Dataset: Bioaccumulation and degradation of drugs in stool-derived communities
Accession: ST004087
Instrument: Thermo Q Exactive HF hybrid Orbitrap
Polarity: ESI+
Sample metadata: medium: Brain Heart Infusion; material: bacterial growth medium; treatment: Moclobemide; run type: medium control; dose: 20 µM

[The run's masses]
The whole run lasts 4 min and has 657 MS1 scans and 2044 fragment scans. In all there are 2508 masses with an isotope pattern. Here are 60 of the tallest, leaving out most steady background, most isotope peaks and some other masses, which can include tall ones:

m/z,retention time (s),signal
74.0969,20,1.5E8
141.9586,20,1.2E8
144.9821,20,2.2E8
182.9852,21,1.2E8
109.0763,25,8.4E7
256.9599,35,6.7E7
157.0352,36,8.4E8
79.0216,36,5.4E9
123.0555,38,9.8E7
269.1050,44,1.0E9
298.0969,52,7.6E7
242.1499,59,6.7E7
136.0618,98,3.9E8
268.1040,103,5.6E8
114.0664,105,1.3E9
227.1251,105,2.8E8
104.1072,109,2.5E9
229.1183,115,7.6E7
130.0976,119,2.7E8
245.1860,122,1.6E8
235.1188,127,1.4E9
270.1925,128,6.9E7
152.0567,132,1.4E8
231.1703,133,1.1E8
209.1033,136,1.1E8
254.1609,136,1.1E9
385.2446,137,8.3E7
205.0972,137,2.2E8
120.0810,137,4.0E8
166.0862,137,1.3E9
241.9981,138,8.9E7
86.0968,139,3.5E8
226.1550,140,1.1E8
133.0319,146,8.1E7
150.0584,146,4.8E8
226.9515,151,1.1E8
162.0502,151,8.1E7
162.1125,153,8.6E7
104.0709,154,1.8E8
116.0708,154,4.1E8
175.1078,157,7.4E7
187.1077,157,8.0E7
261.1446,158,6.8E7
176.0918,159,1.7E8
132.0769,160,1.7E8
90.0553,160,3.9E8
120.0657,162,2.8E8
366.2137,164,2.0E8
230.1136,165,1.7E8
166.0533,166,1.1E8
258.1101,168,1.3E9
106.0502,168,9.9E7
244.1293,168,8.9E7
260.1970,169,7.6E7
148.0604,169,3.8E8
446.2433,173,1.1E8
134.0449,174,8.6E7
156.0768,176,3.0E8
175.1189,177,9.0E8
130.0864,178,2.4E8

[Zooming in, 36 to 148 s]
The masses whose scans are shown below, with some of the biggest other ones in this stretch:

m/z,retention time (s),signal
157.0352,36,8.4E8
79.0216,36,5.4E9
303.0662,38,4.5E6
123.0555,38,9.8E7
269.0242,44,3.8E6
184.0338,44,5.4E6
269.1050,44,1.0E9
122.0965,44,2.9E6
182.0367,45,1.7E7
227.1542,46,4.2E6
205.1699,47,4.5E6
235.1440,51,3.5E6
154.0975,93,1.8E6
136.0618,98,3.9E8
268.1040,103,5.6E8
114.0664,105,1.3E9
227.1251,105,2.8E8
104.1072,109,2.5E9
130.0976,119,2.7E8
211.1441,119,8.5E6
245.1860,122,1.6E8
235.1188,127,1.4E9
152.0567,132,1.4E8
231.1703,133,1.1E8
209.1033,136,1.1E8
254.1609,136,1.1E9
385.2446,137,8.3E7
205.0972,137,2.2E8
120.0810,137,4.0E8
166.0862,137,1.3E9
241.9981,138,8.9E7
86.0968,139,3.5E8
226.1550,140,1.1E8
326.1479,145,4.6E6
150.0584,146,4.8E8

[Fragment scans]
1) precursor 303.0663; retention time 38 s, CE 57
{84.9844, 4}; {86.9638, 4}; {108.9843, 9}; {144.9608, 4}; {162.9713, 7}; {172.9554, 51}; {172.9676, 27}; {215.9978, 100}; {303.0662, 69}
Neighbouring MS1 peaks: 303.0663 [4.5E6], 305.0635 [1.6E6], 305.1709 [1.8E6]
Tentatively 3,4-dichloro-N-(2-morpholin-4-ylethyl)benzamide, O=C(NCCN1CCOCC1)c1ccc(Cl)c(Cl)c1 (C13H16Cl2N2O2, [M+H]+). (p = 0.63). Class: Benzene and substituted derivatives.
Assigned peaks: 162.9713: C6H5Cl2O+ (loss of C7H12N2O); 172.9554: C7H3Cl2O+ (loss of C6H14N2O); 172.9676: C6H3Cl2N2+ (loss of C7H14O2); 215.9978: C9H8Cl2NO+ (loss of C4H9NO); 303.0662: C13H17Cl2N2O2+ precursor
Ranked candidates for C13H16Cl2N2O2 [M+H]+: 3,4-dichloro-N-(2-morpholin-4-ylethyl)benzamide, O=C(NCCN1CCOCC1)c1ccc(Cl)c(Cl)c1 (63%); 3,5-dichloro-N-(2-morpholin-4-ylethyl)benzamide, O=C(NCCN1CCOCC1)c1cc(Cl)cc(Cl)c1 (14%); 2,4-dichloro-N-(2-morpholin-4-ylethyl)benzamide, O=C(NCCN1CCOCC1)c1ccc(Cl)cc1Cl (3%); other (20%)

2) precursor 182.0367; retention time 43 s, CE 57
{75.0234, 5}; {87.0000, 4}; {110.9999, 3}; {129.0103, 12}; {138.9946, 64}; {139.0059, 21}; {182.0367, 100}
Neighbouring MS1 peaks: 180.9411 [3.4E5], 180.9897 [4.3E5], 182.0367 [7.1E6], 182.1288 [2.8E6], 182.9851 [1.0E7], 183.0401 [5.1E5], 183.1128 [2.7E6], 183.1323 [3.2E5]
The ion is C9H9ClNO+. (p = 0.99). Class: Benzene and substituted derivatives.
Assigned peaks: 87.0000: C4H4Cl+ (loss of C5H5NO); 110.9999: C6H4Cl+ (loss of C3H5NO); 129.0103: C6H6ClO+ (loss of C3H3N); 138.9946: C7H4ClO+ (loss of C2H5N); 182.0367: C9H9ClNO+ precursor

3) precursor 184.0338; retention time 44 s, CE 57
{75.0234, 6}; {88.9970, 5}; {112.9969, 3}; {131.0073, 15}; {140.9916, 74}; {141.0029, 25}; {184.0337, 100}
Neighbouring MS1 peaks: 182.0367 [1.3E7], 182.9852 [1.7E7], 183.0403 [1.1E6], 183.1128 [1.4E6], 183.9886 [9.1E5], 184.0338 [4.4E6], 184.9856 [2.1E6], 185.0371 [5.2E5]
The ion is C9H9ClNO+. The selected precursor is its M+2 isotope peak.

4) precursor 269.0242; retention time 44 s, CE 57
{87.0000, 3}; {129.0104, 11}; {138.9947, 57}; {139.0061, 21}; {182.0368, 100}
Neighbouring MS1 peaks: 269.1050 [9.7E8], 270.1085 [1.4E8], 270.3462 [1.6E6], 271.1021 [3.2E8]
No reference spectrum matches. Candidate ion formulas, none certain: C12H11Cl2N2O+, score 0.77. The first would be C12H10Cl2N2O as [M+H]+. Assuming C12H11Cl2N2O+: fragments: 182.0368 C9H9ClNO+, 139.0061 C6H4ClN2+, 138.9947 C7H4ClO+, 129.0104 C6H6ClO+. The spectrum may be mixed.

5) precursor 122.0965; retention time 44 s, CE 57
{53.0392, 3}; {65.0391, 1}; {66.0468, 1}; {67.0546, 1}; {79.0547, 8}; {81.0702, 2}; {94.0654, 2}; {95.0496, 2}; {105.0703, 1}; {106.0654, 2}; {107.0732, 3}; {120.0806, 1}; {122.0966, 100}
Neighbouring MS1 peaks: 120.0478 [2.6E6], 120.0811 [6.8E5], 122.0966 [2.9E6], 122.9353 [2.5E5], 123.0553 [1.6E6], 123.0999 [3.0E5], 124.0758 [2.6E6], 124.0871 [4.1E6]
Likely formula C8H11N ([M+H]+, ion C8H12N+). (p = 0.96). Class: Pyridines and derivatives.
Assigned peaks: 53.0392: C4H5+ (loss of C4H7N); 65.0391: C5H5+ (loss of C3H7N); 67.0546: C5H7+ (loss of C3H5N); 79.0547: C6H7+ (loss of C2H5N); 81.0702: C6H9+ (loss of C2H3N); 94.0654: C6H8N+ (loss of C2H4); 105.0703: C8H9+ (loss of NH3); 106.0654: C7H8N+ (loss of CH4); 107.0732: C7H9N+•; 122.0966: C8H12N+ precursor
Ranked candidates for C8H11N [M+H]+: 2,4,6-Trimethylpyridine, Cc1cc(C)nc(C)c1 (51%); 2,3,6-trimethylpyridine, Cc1ccc(C)c(C)n1 (6%); other (43%)

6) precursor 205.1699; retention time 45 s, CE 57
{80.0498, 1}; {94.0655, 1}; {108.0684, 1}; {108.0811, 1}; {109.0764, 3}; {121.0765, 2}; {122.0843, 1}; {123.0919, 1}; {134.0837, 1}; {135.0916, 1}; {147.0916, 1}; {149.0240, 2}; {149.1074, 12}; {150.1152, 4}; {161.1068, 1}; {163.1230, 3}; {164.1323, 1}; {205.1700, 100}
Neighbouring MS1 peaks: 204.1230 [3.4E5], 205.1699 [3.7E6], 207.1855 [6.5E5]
Likely formula C13H20N2 ([M+H]+, ion C13H21N2+). (p = 0.85).
Assigned peaks: 80.0498: C5H6N+ (loss of C8H15N); 94.0655: C6H8N+ (loss of C7H13N); 108.0811: C7H10N+ (loss of C6H11N); 109.0764: C6H9N2+ (loss of C7H12); 121.0765: C7H9N2+ (loss of C6H12); 123.0919: C7H11N2+ (loss of C6H10); 135.0916: C8H11N2+ (loss of C5H10); 147.0916: C9H11N2+ (loss of C4H10); 149.1074: C9H13N2+ (loss of C4H8); 150.1152: C9H14N2+•; 161.1068: C10H13N2+ (loss of C3H8); 163.1230: C10H15N2+ (loss of C3H6); 205.1700: C13H21N2+ precursor

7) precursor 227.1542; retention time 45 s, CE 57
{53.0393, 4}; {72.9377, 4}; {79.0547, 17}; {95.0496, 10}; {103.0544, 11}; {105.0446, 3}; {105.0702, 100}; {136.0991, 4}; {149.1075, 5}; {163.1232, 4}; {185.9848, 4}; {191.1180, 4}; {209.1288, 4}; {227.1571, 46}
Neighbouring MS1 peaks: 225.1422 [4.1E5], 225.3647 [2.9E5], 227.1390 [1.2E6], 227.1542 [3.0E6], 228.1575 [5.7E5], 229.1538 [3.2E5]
The ion is C15H19N2+. (p = 0.98).
Assigned peaks: 79.0547: C6H7+ (loss of C9H12N2); 103.0544: C8H7+ (loss of C7H12N2); 105.0702: C8H9+ (loss of C7H10N2); 149.1075: C9H13N2+ (loss of C6H6); 227.1571: C15H19N2+ precursor

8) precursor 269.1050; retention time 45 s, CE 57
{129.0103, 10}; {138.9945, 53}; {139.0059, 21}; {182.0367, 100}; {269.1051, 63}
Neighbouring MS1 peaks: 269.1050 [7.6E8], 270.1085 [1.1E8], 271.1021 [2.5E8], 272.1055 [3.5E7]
Moclobemide, O=C(NCCN1CCOCC1)c1ccc(Cl)cc1; C13H17ClN2O2, [M+H]+. No standard was run. (p = 0.98). Class: Benzene and substituted derivatives.
Assigned peaks: 129.0103: C6H6ClO+ (loss of C7H12N2O); 138.9945: C7H4ClO+ from *C(=O)c1ccc(Cl)cc1; 139.0059: C6H4ClN2+ (loss of C7H14O2); 182.0367: C9H9ClNO+ from *CCNC(=O)c1ccc(Cl)cc1; 269.1051: C13H18ClN2O2+ precursor
Ranked candidates for C13H17ClN2O2 [M+H]+: Moclobemide, O=C(NCCN1CCOCC1)c1ccc(Cl)cc1 (98%); other (2%)

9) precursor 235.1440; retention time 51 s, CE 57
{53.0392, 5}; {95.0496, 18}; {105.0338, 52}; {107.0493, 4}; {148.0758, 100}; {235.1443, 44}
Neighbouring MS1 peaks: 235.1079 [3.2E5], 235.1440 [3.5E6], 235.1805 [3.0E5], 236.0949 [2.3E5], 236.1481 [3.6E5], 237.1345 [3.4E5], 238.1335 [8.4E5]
Tentatively N-(2-morpholin-4-ylethyl)benzamide, O=C(NCCN1CCOCC1)c1ccccc1 (C13H18N2O2, [M+H]+). (p = 0.67). Class: Benzene and substituted derivatives.
Assigned peaks: 53.0392: C4H5+ (loss of C9H14N2O2); 95.0496: C6H7O+ (loss of C7H12N2O); 105.0338: C7H5O+ (loss of C6H14N2O); 107.0493: C7H7O+ (loss of C6H12N2O); 148.0758: C9H10NO+ (loss of C4H9NO); 235.1443: C13H19N2O2+ precursor
Ranked candidates for C13H18N2O2 [M+H]+: N-(2-morpholin-4-ylethyl)benzamide, O=C(NCCN1CCOCC1)c1ccccc1 (67%); other (33%)

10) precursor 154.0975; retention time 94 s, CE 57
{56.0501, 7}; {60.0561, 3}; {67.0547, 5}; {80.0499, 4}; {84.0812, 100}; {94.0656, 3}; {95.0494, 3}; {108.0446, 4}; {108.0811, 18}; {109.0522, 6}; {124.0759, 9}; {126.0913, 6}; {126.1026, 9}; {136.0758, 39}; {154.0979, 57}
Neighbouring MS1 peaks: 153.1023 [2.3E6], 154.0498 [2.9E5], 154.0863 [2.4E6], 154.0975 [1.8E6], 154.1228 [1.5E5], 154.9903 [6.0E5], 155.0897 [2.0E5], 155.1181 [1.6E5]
The ion is C7H12N3O+. (p = 0.95).
Assigned peaks: 56.0501: C3H6N+ (loss of C4H6N2O); 67.0547: C5H7+ (loss of C2H5N3O); 80.0499: C5H6N+ (loss of C2H6N2O); 84.0812: C5H10N+ (loss of C2H2N2O); 126.1026: C6H12N3+ (loss of CO); 154.0979: C7H12N3O+ precursor

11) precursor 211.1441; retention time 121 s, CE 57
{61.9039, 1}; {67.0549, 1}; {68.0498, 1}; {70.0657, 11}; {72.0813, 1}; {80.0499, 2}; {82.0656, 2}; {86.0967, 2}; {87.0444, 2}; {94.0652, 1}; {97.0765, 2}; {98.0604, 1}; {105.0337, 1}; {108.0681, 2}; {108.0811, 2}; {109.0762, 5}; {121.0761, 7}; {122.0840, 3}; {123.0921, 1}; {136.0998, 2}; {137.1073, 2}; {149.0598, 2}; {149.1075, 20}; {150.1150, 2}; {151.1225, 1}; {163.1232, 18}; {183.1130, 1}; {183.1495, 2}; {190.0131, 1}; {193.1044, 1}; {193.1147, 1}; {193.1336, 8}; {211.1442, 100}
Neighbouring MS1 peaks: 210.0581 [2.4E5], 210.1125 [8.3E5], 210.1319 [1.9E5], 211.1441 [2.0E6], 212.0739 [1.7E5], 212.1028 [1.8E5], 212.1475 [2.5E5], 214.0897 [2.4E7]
The ion is C11H19N2O2+. (p = 0.99).
Assigned peaks: 67.0549: C5H7+ (loss of C6H12N2O2); 68.0498: C4H6N+ (loss of C7H13NO2); 70.0657: C4H8N+ (loss of C7H11NO2); 72.0813: C4H10N+ (loss of C7H9NO2); 80.0499: C5H6N+ (loss of C6H13NO2); 82.0656: C5H8N+ (loss of C6H11NO2); 86.0967: C5H12N+ (loss of C6H7NO2); 87.0444: C4H7O2+ (loss of C7H12N2); 94.0652: C6H8N+ (loss of C5H11NO2); 97.0765: C5H9N2+ (loss of C6H10O2); 98.0604: C5H8NO+ (loss of C6H11NO); 105.0337: C7H5O+; 108.0681: C6H8N2+•; 108.0811: C7H10N+ (loss of C4H9NO2); 109.0762: C6H9N2+ (loss of C5H10O2); 121.0761: C7H9N2+ (loss of C4H10O2); 122.0840: C7H10N2+•; 123.0921: C7H11N2+ (loss of C4H8O2); 137.1073: C8H13N2+ (loss of C3H6O2); 149.1075: C9H13N2+ (loss of C2H6O2); 150.1150: C9H14N2+•; 151.1225: C9H15N2+ (loss of C2H4O2); 163.1232: C10H15N2+ (loss of CH4O2); 183.1130: C9H15N2O2+ (loss of C2H4); 183.1495: C10H19N2O+ (loss of CO); 193.1336: C11H17N2O+ (loss of H2O); 211.1442: C11H19N2O2+ precursor

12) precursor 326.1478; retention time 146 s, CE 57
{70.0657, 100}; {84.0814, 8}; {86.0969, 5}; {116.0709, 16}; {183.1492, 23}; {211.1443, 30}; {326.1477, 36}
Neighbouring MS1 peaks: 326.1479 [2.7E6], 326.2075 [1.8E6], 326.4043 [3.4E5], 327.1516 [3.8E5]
Likely formula C13H25N3O4 ([M+K]+, ion C13H25KN3O4+). (p = 0.91). Class: Polypeptides. Another ion of the same compound would help confirm this.
Assigned peaks: 70.0657: C4H8N+; 84.0814: C5H10N+; 86.0969: C5H12N+; 116.0709: C5H10NO2+; 183.1492: C10H19N2O+ (loss of C3H6KNO3); 211.1443: C11H19N2O2+ (loss of C2H6KNO2); 326.1477: C13H25KN3O4+ precursor

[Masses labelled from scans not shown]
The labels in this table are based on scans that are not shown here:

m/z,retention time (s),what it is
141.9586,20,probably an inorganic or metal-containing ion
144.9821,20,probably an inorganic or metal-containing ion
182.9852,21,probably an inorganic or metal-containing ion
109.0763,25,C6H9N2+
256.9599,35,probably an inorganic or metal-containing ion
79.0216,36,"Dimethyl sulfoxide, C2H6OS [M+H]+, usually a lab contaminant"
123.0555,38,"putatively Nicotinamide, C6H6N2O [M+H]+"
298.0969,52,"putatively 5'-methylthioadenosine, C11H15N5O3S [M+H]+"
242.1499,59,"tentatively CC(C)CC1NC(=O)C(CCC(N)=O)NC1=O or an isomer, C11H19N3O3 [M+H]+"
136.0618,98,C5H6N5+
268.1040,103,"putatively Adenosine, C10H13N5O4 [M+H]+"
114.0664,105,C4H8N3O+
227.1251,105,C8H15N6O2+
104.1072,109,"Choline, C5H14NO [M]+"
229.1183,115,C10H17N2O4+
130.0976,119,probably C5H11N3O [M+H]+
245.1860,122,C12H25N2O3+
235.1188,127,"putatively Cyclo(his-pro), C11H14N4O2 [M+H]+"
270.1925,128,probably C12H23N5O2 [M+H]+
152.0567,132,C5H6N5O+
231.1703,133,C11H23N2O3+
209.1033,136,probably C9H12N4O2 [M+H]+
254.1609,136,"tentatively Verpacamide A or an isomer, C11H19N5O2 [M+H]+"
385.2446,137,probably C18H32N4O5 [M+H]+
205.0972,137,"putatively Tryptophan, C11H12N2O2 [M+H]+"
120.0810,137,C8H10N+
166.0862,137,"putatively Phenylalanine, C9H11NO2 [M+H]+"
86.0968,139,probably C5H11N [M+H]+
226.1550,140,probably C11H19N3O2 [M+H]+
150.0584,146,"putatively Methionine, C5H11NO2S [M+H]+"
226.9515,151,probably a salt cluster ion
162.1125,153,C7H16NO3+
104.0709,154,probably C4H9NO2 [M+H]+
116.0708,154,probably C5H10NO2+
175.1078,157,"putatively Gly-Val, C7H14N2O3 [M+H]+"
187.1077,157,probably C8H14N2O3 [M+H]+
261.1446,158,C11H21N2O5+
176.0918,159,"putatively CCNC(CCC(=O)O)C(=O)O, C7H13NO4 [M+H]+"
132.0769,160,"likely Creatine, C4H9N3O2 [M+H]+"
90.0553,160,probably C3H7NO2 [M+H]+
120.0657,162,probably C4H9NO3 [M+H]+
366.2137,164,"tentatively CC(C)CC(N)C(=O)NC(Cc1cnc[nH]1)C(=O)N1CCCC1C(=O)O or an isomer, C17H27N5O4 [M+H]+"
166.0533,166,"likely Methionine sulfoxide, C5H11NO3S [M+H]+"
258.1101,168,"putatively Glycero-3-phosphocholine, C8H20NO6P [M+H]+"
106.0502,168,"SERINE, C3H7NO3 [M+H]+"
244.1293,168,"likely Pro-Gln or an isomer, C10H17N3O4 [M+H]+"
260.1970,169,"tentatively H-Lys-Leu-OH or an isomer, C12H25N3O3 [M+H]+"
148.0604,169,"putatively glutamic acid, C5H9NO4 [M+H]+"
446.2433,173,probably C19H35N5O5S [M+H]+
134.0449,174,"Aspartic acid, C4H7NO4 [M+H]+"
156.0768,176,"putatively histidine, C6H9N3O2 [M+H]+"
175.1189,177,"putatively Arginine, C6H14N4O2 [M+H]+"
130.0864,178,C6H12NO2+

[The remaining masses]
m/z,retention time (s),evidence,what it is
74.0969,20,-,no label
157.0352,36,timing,"probably [2M+H]+ of the molecule that gives 79.0216 (Dimethyl sulfoxide), usually a lab contaminant"
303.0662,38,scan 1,"tentatively 3,4-dichloro-N-(2-morpholin-4-ylethyl)benzamide, C13H16Cl2N2O2 [M+H]+"
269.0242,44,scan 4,no label
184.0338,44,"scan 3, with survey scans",probably an isotope peak of 182.0367
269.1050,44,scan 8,"Moclobemide, C13H17ClN2O2 [M+H]+"
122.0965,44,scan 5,probably C8H11N [M+H]+
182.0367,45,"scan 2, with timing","C9H9ClNO+, probably an in-source fragment of the molecule that gives 269.1050 (Moclobemide)"
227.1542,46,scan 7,C15H19N2+
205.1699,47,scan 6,probably C13H20N2 [M+H]+
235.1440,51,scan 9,"tentatively N-(2-morpholin-4-ylethyl)benzamide, C13H18N2O2 [M+H]+"
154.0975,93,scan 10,C7H12N3O+
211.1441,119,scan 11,C11H19N2O2+
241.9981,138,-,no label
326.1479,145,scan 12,probably C13H25N3O4 [M+K]+
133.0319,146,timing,probably [M+H-NH3]+ of the molecule that gives 150.0584 (putatively Methionine)
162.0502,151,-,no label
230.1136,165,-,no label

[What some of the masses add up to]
- At 36 s, 2 masses probably come from one molecule, Dimethyl sulfoxide (C2H6OS), usually a lab contaminant: 79.0216 [M+H]+ and 157.0352 [2M+H]+.
- At 44 s, 2 masses probably come from one molecule, Moclobemide (C13H17ClN2O2): 269.1050 [M+H]+ and 182.0367 fragment.
- At 146 s, 2 masses probably come from one molecule, putatively Methionine (C5H11NO2S): 150.0584 [M+H]+ and 133.0319 [M+H-NH3]+.